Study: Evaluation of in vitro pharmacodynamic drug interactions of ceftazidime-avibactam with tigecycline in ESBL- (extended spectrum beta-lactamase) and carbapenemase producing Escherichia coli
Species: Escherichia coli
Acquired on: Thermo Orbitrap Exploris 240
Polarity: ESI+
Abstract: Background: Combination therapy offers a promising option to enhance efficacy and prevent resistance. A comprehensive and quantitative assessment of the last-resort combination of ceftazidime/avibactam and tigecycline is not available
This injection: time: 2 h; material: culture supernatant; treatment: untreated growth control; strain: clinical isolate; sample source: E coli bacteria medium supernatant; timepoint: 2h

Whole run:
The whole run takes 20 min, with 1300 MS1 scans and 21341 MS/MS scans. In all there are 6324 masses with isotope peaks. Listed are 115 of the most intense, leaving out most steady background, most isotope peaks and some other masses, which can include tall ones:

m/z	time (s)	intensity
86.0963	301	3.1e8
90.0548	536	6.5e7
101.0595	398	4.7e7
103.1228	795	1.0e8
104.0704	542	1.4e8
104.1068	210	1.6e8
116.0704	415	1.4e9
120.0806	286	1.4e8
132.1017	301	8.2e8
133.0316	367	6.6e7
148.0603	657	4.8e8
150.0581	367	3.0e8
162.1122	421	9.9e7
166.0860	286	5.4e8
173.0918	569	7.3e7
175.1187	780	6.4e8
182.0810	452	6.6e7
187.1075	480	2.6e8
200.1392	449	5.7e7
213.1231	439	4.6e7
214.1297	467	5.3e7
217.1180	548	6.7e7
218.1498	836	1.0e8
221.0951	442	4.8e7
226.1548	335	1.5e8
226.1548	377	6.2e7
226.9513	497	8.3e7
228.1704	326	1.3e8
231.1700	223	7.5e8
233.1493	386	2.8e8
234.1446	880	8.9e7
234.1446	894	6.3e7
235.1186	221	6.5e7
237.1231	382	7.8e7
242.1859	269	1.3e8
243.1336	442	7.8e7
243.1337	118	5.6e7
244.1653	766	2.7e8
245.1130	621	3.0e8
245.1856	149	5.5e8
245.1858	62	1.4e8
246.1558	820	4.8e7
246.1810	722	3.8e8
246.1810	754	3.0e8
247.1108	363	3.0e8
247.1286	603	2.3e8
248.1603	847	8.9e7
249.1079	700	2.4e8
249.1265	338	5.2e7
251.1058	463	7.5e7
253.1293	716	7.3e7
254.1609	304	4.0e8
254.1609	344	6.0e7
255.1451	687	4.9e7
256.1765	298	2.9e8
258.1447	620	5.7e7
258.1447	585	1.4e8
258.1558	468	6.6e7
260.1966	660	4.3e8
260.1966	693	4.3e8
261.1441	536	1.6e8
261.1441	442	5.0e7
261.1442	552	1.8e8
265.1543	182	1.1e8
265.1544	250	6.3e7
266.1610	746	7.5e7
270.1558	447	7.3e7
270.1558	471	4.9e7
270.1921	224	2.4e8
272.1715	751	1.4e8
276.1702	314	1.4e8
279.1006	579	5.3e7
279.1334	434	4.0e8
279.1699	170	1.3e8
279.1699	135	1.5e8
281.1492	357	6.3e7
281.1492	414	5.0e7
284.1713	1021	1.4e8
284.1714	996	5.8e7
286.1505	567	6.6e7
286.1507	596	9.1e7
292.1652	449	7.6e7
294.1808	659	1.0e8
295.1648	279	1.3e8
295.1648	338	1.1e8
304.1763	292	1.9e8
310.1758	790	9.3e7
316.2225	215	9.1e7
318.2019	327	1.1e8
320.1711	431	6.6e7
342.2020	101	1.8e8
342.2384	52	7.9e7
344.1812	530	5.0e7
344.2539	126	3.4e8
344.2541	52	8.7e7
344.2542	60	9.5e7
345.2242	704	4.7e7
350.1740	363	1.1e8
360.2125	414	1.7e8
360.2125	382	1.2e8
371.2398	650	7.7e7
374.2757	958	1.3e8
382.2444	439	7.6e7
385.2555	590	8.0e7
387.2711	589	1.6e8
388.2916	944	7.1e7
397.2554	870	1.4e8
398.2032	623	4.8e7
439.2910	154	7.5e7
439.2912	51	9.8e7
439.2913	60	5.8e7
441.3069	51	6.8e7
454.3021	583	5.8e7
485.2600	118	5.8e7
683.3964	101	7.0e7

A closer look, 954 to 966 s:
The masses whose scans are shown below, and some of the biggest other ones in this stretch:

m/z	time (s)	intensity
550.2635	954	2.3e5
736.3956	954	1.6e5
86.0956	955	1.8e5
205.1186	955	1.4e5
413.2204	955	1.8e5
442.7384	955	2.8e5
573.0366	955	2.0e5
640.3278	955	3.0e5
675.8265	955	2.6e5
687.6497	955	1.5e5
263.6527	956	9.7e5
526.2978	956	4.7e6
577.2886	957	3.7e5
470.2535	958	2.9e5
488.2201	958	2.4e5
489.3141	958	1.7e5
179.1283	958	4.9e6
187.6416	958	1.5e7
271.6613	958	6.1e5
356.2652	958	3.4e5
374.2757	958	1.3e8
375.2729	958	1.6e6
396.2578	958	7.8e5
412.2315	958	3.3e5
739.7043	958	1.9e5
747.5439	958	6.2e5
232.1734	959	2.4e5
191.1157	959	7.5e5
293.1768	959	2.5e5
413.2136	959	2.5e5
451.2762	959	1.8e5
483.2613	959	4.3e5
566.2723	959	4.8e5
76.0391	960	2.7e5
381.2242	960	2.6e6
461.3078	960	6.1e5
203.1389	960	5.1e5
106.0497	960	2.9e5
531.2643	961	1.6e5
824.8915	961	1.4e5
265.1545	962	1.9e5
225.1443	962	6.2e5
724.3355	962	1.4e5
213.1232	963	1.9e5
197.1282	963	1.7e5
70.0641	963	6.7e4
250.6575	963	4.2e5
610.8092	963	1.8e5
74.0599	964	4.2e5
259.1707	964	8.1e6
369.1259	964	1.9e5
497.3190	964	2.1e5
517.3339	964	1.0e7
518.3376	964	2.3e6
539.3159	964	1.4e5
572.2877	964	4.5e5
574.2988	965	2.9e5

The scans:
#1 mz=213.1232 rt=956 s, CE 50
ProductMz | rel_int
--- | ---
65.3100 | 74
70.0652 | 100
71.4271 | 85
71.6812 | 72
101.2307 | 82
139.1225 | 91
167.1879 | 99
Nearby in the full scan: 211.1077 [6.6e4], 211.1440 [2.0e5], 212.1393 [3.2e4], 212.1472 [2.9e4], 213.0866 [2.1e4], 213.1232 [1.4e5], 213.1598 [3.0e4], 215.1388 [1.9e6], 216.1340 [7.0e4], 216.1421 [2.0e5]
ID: Tentative composition C10H17N2O3+. Some main peaks are unassigned, so the spectrum may be mixed.

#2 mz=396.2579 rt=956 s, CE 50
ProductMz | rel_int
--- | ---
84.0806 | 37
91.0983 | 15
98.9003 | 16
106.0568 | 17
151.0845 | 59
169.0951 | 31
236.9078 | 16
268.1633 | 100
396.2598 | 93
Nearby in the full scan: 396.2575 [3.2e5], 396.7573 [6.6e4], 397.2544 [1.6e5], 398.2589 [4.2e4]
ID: Likely formula C17H35N5O4 ([M+Na]+, ion C17H35N5NaO4+). Likely class: Polypeptides.
Assigned peaks:
  84.0806 C5H10N+
  151.0845 C6H12N2NaO+
  169.0951 C6H14N2NaO2+
  268.1633 C11H23N3NaO3+
  396.2598 precursor
Ranked candidates for C17H35N5O4 [M+Na]+:
  lysylvalyllysine, CC(C)C(NC(=O)C(N)CCCCN)C(=O)NC(CCCCN)C(=O)O (0.25)
  none of these (0.75)

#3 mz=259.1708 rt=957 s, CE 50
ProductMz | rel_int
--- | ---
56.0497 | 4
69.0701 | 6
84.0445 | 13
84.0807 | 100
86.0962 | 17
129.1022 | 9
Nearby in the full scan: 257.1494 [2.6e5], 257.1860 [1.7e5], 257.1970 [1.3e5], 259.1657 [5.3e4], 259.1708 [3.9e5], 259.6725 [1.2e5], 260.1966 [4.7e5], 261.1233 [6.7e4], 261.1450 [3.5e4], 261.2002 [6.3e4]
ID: Likely multiply charged ion. Another ion of the same compound would help confirm this.

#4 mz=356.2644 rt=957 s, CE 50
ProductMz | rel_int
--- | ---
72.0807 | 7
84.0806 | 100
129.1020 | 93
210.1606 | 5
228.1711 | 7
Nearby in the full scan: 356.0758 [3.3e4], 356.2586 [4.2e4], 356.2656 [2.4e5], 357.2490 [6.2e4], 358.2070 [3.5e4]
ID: Tentative composition C17H34N5O3+. Another ion of the same compound would help confirm this.
Assigned peaks:
  72.0807 C4H10N+
  84.0806 C5H10N+
  129.1020 C6H13N2O+
  210.1606 C11H20N3O+
  228.1711 C11H22N3O2+

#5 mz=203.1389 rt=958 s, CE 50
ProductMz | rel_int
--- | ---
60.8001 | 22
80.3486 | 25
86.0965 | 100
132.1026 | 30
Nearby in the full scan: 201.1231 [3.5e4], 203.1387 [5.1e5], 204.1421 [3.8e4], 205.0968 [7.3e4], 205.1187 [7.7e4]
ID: Likely formula C9H18N2O3 ([M+H]+, ion C9H19N2O3+).
Assigned peaks:
  86.0965 C5H12N+
  132.1026 C6H14NO2+ (loss of C3H5NO)
Ranked candidates for C9H18N2O3 [M+H]+:
  Ala-Leu, CC(C)CC(NC(=O)C(C)N)C(=O)O (0.39)
  Ala-Ile, CCC(C)C(NC(=O)C(C)N)C(=O)O (0.10)
  none of these (0.51)

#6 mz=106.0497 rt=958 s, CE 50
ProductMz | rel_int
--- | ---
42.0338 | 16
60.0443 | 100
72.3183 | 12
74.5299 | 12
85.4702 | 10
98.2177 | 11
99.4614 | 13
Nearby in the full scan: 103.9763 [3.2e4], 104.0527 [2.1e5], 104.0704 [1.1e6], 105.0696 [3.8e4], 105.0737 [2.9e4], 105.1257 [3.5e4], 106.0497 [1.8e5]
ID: Tentatively SERINE, NC(CO)C(=O)O (C3H7NO3, [M+H]+). Likely class: Carboxylic acids and derivatives.
Assigned peaks:
  42.0338 C2H4N+ (loss of CH2O2 + H2O)
  60.0443 C2H6NO+ (loss of CH2O2)
Ranked candidates for C3H7NO3 [M+H]+:
  SERINE, NC(CO)C(=O)O (0.51)
  none of these (0.49)

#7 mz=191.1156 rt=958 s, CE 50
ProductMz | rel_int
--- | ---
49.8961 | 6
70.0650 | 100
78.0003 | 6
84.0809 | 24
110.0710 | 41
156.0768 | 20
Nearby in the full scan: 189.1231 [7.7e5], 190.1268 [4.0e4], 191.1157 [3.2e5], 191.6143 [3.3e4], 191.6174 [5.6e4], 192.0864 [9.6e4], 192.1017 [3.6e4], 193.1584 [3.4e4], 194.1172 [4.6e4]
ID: Small ions: 84.0809 C5H10N+, 70.0650 C4H8N+. Commonly read as 84.0809 (lysine or pipecolate immonium), 70.0650 (proline immonium), though other structures fit.

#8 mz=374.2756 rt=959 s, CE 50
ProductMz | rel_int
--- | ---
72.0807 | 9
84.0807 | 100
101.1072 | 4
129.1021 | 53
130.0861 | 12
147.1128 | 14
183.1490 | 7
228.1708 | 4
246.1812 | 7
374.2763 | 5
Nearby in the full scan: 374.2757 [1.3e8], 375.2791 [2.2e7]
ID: Elutes with scan 2, and the two masses fit one molecule, C17H35N5O4, as [M+Na]+ there and [M+H]+ here. Tentatively lysylvalyllysine, CC(C)C(NC(=O)C(N)CCCCN)C(=O)NC(CCCCN)C(=O)O or a related isomer (C17H35N5O4, [M+H]+). Likely class: Polypeptides.
Assigned peaks:
  72.0807 C4H10N+
  84.0807 C5H10N+
  101.1072 C5H13N2+
  129.1021 C6H13N2O+
  130.0861 C6H12NO2+
  147.1128 C6H15N2O2+
  183.1490 C10H19N2O+
  228.1708 C11H22N3O2+
  246.1812 C11H24N3O3+
  374.2763 precursor

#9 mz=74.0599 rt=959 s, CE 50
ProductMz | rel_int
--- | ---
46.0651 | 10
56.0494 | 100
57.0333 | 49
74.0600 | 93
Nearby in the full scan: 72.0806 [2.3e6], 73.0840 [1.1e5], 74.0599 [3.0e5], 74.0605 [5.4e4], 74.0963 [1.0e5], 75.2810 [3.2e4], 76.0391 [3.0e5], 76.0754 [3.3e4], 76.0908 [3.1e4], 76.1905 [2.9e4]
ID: Likely formula C3H7NO ([M+H]+, ion C3H8NO+).
Assigned peaks:
  46.0651 C2H8N+ (loss of CO)
  56.0494 C3H6N+ (loss of H2O)
  57.0333 C3H5O+ (loss of NH3)
  74.0600 precursor
Ranked candidates for C3H7NO [M+H]+:
  Aminoacetone, CC(=O)CN (0.39)
  Propanamide, CCC(N)=O (0.09)
  2-aminoprop-2-en-1-ol, C=C(N)CO (0.03)
  none of these (0.49)

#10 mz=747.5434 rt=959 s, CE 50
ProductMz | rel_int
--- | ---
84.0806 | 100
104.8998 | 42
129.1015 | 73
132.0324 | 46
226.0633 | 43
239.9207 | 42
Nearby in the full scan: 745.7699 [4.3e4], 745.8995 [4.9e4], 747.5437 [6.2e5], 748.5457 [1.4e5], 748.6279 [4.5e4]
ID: Appears at about the same time as scan 8, and the two masses fit one molecule, C17H35N5O4, as [M+H]+ there and [2M+H]+ here. That would make the ion C34H71N10O8+.
Assigned peaks:
  84.0806 C5H10N+
  129.1015 C6H13N2O+
  132.0324 C7H4N2O+•

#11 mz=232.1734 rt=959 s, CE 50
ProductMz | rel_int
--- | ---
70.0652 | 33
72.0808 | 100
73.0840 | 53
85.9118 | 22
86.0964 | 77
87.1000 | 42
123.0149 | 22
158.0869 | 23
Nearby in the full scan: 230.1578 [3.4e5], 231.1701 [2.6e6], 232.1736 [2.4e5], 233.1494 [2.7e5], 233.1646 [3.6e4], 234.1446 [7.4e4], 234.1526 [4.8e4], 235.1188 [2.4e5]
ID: Tentatively ValylIsoleucine, CCC(C)C(NC(=O)C(N)C(C)C)C(=O)O or a related isomer (C11H22N2O3, [M+H]+). Likely class: Carboxylic acids and derivatives. The selected precursor is its M+1 isotope peak.

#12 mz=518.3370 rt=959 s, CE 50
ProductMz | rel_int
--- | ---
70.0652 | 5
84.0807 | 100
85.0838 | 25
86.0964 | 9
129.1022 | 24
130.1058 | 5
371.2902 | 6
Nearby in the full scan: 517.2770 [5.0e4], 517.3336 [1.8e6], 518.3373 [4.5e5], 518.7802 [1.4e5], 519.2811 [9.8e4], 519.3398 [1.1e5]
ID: Likely formula C23H44N6O7 ([M+H]+, ion C23H45N6O7+). Likely class: Polypeptides. The selected precursor is its M+1 isotope peak.

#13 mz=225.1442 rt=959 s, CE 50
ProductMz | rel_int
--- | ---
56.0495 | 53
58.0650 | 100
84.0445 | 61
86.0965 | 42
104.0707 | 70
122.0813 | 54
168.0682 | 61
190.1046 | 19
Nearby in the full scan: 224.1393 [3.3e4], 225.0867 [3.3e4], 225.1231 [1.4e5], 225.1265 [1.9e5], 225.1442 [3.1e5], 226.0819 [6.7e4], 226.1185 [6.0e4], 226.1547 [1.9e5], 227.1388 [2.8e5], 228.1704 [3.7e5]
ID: Candidate ion formulas, none certain: C8H21N2O5+, score 0.80. Assuming C8H21N2O5+: fragment formulas: 122.0813 C4H12NO3+, 104.0707 C4H10NO2+, 86.0965 C5H12N+, 84.0445 C4H6NO+, 58.0650 C3H8N+, 56.0495 C3H6N+. The spectrum may be mixed.

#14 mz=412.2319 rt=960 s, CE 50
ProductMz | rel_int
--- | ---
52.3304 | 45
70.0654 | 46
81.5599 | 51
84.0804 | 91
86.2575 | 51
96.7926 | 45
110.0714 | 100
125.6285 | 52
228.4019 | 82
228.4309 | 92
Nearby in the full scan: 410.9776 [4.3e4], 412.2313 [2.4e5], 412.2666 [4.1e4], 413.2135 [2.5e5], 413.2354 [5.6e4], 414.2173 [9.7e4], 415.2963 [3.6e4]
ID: Appears at about the same time as scan 8, and the two masses fit one molecule, C17H35N5O4, as [M+H]+ there and [M+K]+ here. That would make the ion C17H35KN5O4+.

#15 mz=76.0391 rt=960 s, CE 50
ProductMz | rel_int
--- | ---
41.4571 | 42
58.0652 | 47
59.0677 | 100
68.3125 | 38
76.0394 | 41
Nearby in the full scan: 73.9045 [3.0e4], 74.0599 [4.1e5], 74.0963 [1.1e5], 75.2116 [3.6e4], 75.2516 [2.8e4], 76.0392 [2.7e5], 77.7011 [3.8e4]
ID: Tentative composition C2H6NO2+. Some main peaks are unassigned, so the spectrum may be mixed.

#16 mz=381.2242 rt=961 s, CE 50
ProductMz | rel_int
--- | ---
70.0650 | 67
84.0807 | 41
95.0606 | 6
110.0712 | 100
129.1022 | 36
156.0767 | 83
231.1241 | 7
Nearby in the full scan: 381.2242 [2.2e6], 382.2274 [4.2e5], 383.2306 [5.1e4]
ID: Tentatively NCCCCC(NC(=O)C1CCCN1)C(=O)NC(Cc1cnc[nH]1)C(=O)O or a related isomer (C17H28N6O4, [M+H]+). Likely class: Polypeptides.
Assigned peaks:
  70.0650 C4H8N+
  84.0807 C5H10N+
  95.0606 C5H7N2+
  110.0712 C5H8N3+
  129.1022 C6H13N2O+
  156.0767 C6H10N3O2+
  231.1241 C12H15N4O+

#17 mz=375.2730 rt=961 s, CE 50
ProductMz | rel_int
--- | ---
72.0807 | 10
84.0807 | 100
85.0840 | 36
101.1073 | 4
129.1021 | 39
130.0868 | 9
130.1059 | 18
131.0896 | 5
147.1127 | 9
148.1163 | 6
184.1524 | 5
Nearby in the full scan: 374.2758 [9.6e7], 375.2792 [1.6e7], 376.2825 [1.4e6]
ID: Small ions: 147.1127 C6H15N2O2+, 129.1021 C6H13N2O+, 84.0807 C5H10N+, 72.0807 C4H10N+. Commonly read as 84.0807 (lysine or pipecolate immonium), though other structures fit. The spectrum may be mixed.

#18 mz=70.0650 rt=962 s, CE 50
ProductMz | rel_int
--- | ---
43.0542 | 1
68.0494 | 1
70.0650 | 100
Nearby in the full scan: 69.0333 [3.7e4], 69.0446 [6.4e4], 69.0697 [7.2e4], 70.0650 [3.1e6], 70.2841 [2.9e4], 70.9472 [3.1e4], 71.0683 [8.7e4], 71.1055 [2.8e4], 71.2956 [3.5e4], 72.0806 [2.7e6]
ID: Ion formula C4H8N+; adduct and structure open.
Assigned peaks:
  43.0542 C3H7+ (loss of HCN)
  70.0650 precursor

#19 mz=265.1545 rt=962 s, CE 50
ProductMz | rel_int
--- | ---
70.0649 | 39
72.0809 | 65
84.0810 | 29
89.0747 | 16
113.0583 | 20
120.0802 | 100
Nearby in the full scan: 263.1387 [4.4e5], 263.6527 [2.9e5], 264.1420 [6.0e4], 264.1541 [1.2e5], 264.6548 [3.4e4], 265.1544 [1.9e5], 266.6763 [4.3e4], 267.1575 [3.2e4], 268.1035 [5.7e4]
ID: Tentatively Valylphenylalanine, CC(C)C(N)C(=O)NC(Cc1ccccc1)C(=O)O or a related isomer (C14H20N2O3, [M+H]+). Likely class: Carboxylic acids and derivatives.
Assigned peaks:
  70.0649 C4H8N+
  72.0809 C4H10N+
  84.0810 C5H10N+
  120.0802 C8H10N+
Ranked candidates for C14H20N2O3 [M+H]+:
  Valylphenylalanine, CC(C)C(N)C(=O)NC(Cc1ccccc1)C(=O)O (0.20)
  none of these (0.80)

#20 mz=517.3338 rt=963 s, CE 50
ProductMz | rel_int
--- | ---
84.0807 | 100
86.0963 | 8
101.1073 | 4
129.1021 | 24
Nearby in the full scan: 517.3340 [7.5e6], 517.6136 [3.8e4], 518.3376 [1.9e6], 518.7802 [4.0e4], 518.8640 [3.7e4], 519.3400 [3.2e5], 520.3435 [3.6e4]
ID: Likely formula C23H44N6O7 ([M+H]+, ion C23H45N6O7+). Likely class: Polypeptides.
Assigned peaks:
  84.0807 C5H10N+
  86.0963 C5H12N+
  101.1073 C5H13N2+
  129.1021 C6H13N2O+

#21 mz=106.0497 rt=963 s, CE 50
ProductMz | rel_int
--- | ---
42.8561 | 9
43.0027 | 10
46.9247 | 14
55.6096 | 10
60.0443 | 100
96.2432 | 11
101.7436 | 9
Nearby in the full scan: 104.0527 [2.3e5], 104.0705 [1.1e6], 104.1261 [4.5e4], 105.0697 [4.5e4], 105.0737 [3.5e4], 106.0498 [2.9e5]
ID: Likely formula C3H7NO3 ([M+H]+, ion C3H8NO3+).
Assigned peaks:
  60.0443 C2H6NO+ (loss of CH2O2)
Ranked candidates for C3H7NO3 [M+H]+:
  SERINE, NC(CO)C(=O)O (0.34)
  none of these (0.66)

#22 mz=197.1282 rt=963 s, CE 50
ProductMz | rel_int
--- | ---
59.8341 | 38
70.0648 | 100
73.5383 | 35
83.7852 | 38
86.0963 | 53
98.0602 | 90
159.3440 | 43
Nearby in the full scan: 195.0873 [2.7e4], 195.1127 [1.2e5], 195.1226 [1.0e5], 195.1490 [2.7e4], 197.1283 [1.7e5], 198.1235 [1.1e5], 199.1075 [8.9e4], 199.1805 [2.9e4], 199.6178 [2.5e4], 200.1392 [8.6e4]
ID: Likely formula C10H16N2O2 ([M+H]+, ion C10H17N2O2+).
Assigned peaks:
  70.0648 C4H8N+
  86.0963 C5H12N+
  98.0602 C5H8NO+ (loss of C5H9NO)

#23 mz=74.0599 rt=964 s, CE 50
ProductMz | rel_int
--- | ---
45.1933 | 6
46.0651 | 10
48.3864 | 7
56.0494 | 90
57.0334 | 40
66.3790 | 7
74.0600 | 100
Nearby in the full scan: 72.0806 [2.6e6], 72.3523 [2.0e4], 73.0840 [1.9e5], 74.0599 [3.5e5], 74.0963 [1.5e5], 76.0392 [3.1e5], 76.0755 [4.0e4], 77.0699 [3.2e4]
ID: Likely formula C3H7NO ([M+H]+, ion C3H8NO+).
Assigned peaks:
  46.0651 C2H8N+ (loss of CO)
  56.0494 C3H6N+ (loss of H2O)
  57.0334 C3H5O+ (loss of NH3)
  74.0600 precursor
Ranked candidates for C3H7NO [M+H]+:
  Aminoacetone, CC(=O)CN (0.39)
  Propanamide, CCC(N)=O (0.09)
  2-aminoprop-2-en-1-ol, C=C(N)CO (0.03)
  none of these (0.49)

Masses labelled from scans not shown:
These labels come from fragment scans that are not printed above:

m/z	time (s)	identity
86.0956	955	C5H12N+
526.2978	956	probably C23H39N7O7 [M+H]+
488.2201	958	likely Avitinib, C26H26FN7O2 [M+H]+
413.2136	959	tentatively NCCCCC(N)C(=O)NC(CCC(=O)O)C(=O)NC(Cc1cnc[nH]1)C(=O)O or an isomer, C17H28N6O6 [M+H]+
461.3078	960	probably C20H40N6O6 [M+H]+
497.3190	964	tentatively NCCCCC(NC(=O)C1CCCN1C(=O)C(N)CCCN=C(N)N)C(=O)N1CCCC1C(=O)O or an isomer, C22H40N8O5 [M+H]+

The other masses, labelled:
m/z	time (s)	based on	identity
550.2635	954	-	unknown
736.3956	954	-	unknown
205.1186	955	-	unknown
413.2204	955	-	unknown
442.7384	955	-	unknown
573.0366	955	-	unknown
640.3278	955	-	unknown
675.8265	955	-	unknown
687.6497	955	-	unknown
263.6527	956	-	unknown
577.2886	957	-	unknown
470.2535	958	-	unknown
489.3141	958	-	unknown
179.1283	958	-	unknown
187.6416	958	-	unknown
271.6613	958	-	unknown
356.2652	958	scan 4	tentatively C17H34N5O3+
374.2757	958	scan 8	tentatively lysylvalyllysine or an isomer, C17H35N5O4 [M+H]+
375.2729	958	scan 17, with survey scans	probably an isotope peak of 374.2757
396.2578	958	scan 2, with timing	probably [M+Na]+ of the molecule that gives 374.2757 (tentatively lysylvalyllysine or an isomer)
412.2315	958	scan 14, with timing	probably [M+K]+ of the molecule that gives 374.2757 (tentatively lysylvalyllysine or an isomer)
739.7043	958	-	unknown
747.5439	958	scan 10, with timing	probably [2M+H]+ of the molecule that gives 374.2757 (tentatively lysylvalyllysine or an isomer)
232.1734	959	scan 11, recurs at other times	perhaps an isotope peak of C11H23N2O3+ (perhaps background, or a peak's tail)
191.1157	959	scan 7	unknown
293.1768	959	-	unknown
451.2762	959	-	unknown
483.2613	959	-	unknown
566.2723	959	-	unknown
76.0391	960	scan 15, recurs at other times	tentatively C2H6NO2+ (the spectrum may be mixed) (perhaps background, or a peak's tail)
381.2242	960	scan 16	tentatively NCCCCC(NC(=O)C1CCCN1)C(=O)NC(Cc1cnc[nH]1)C(=O)O or an isomer, C17H28N6O4 [M+H]+
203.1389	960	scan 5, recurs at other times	probably C9H18N2O3 [M+H]+ (perhaps background, or a peak's tail)
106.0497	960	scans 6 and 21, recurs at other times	tentatively SERINE, C3H7NO3 [M+H]+ (perhaps background, or a peak's tail)
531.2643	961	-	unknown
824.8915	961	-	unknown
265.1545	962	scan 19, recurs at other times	tentatively Valylphenylalanine or an isomer, C14H20N2O3 [M+H]+ (perhaps background, or a peak's tail)
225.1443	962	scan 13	unknown
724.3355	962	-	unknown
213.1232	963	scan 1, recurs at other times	tentatively C10H17N2O3+ (the spectrum may be mixed) (perhaps background, or a peak's tail)
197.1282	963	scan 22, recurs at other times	probably C10H16N2O2 [M+H]+ (perhaps background, or a peak's tail)
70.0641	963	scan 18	C4H8N+
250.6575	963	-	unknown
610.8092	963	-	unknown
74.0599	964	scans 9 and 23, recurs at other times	probably C3H7NO [M+H]+ (perhaps background, or a peak's tail)
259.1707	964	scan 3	probably a multiply charged ion
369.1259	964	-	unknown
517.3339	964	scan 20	probably C23H44N6O7 [M+H]+
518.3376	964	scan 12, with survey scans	probably an isotope peak of 517.3339
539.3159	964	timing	probably [M+Na]+ of the molecule that gives 517.3339 (C23H44N6O7)
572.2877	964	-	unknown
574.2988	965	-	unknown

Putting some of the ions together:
- At 958 s, 4 masses probably come from one molecule, tentatively lysylvalyllysine or an isomer (C17H35N5O4): 374.2757 [M+H]+, 396.2578 [M+Na]+, 412.2315 [M+K]+ and 747.5439 [2M+H]+.
- At 964 s, 2 masses probably come from one molecule, C23H44N6O7: 517.3339 [M+H]+ and 539.3159 [M+Na]+.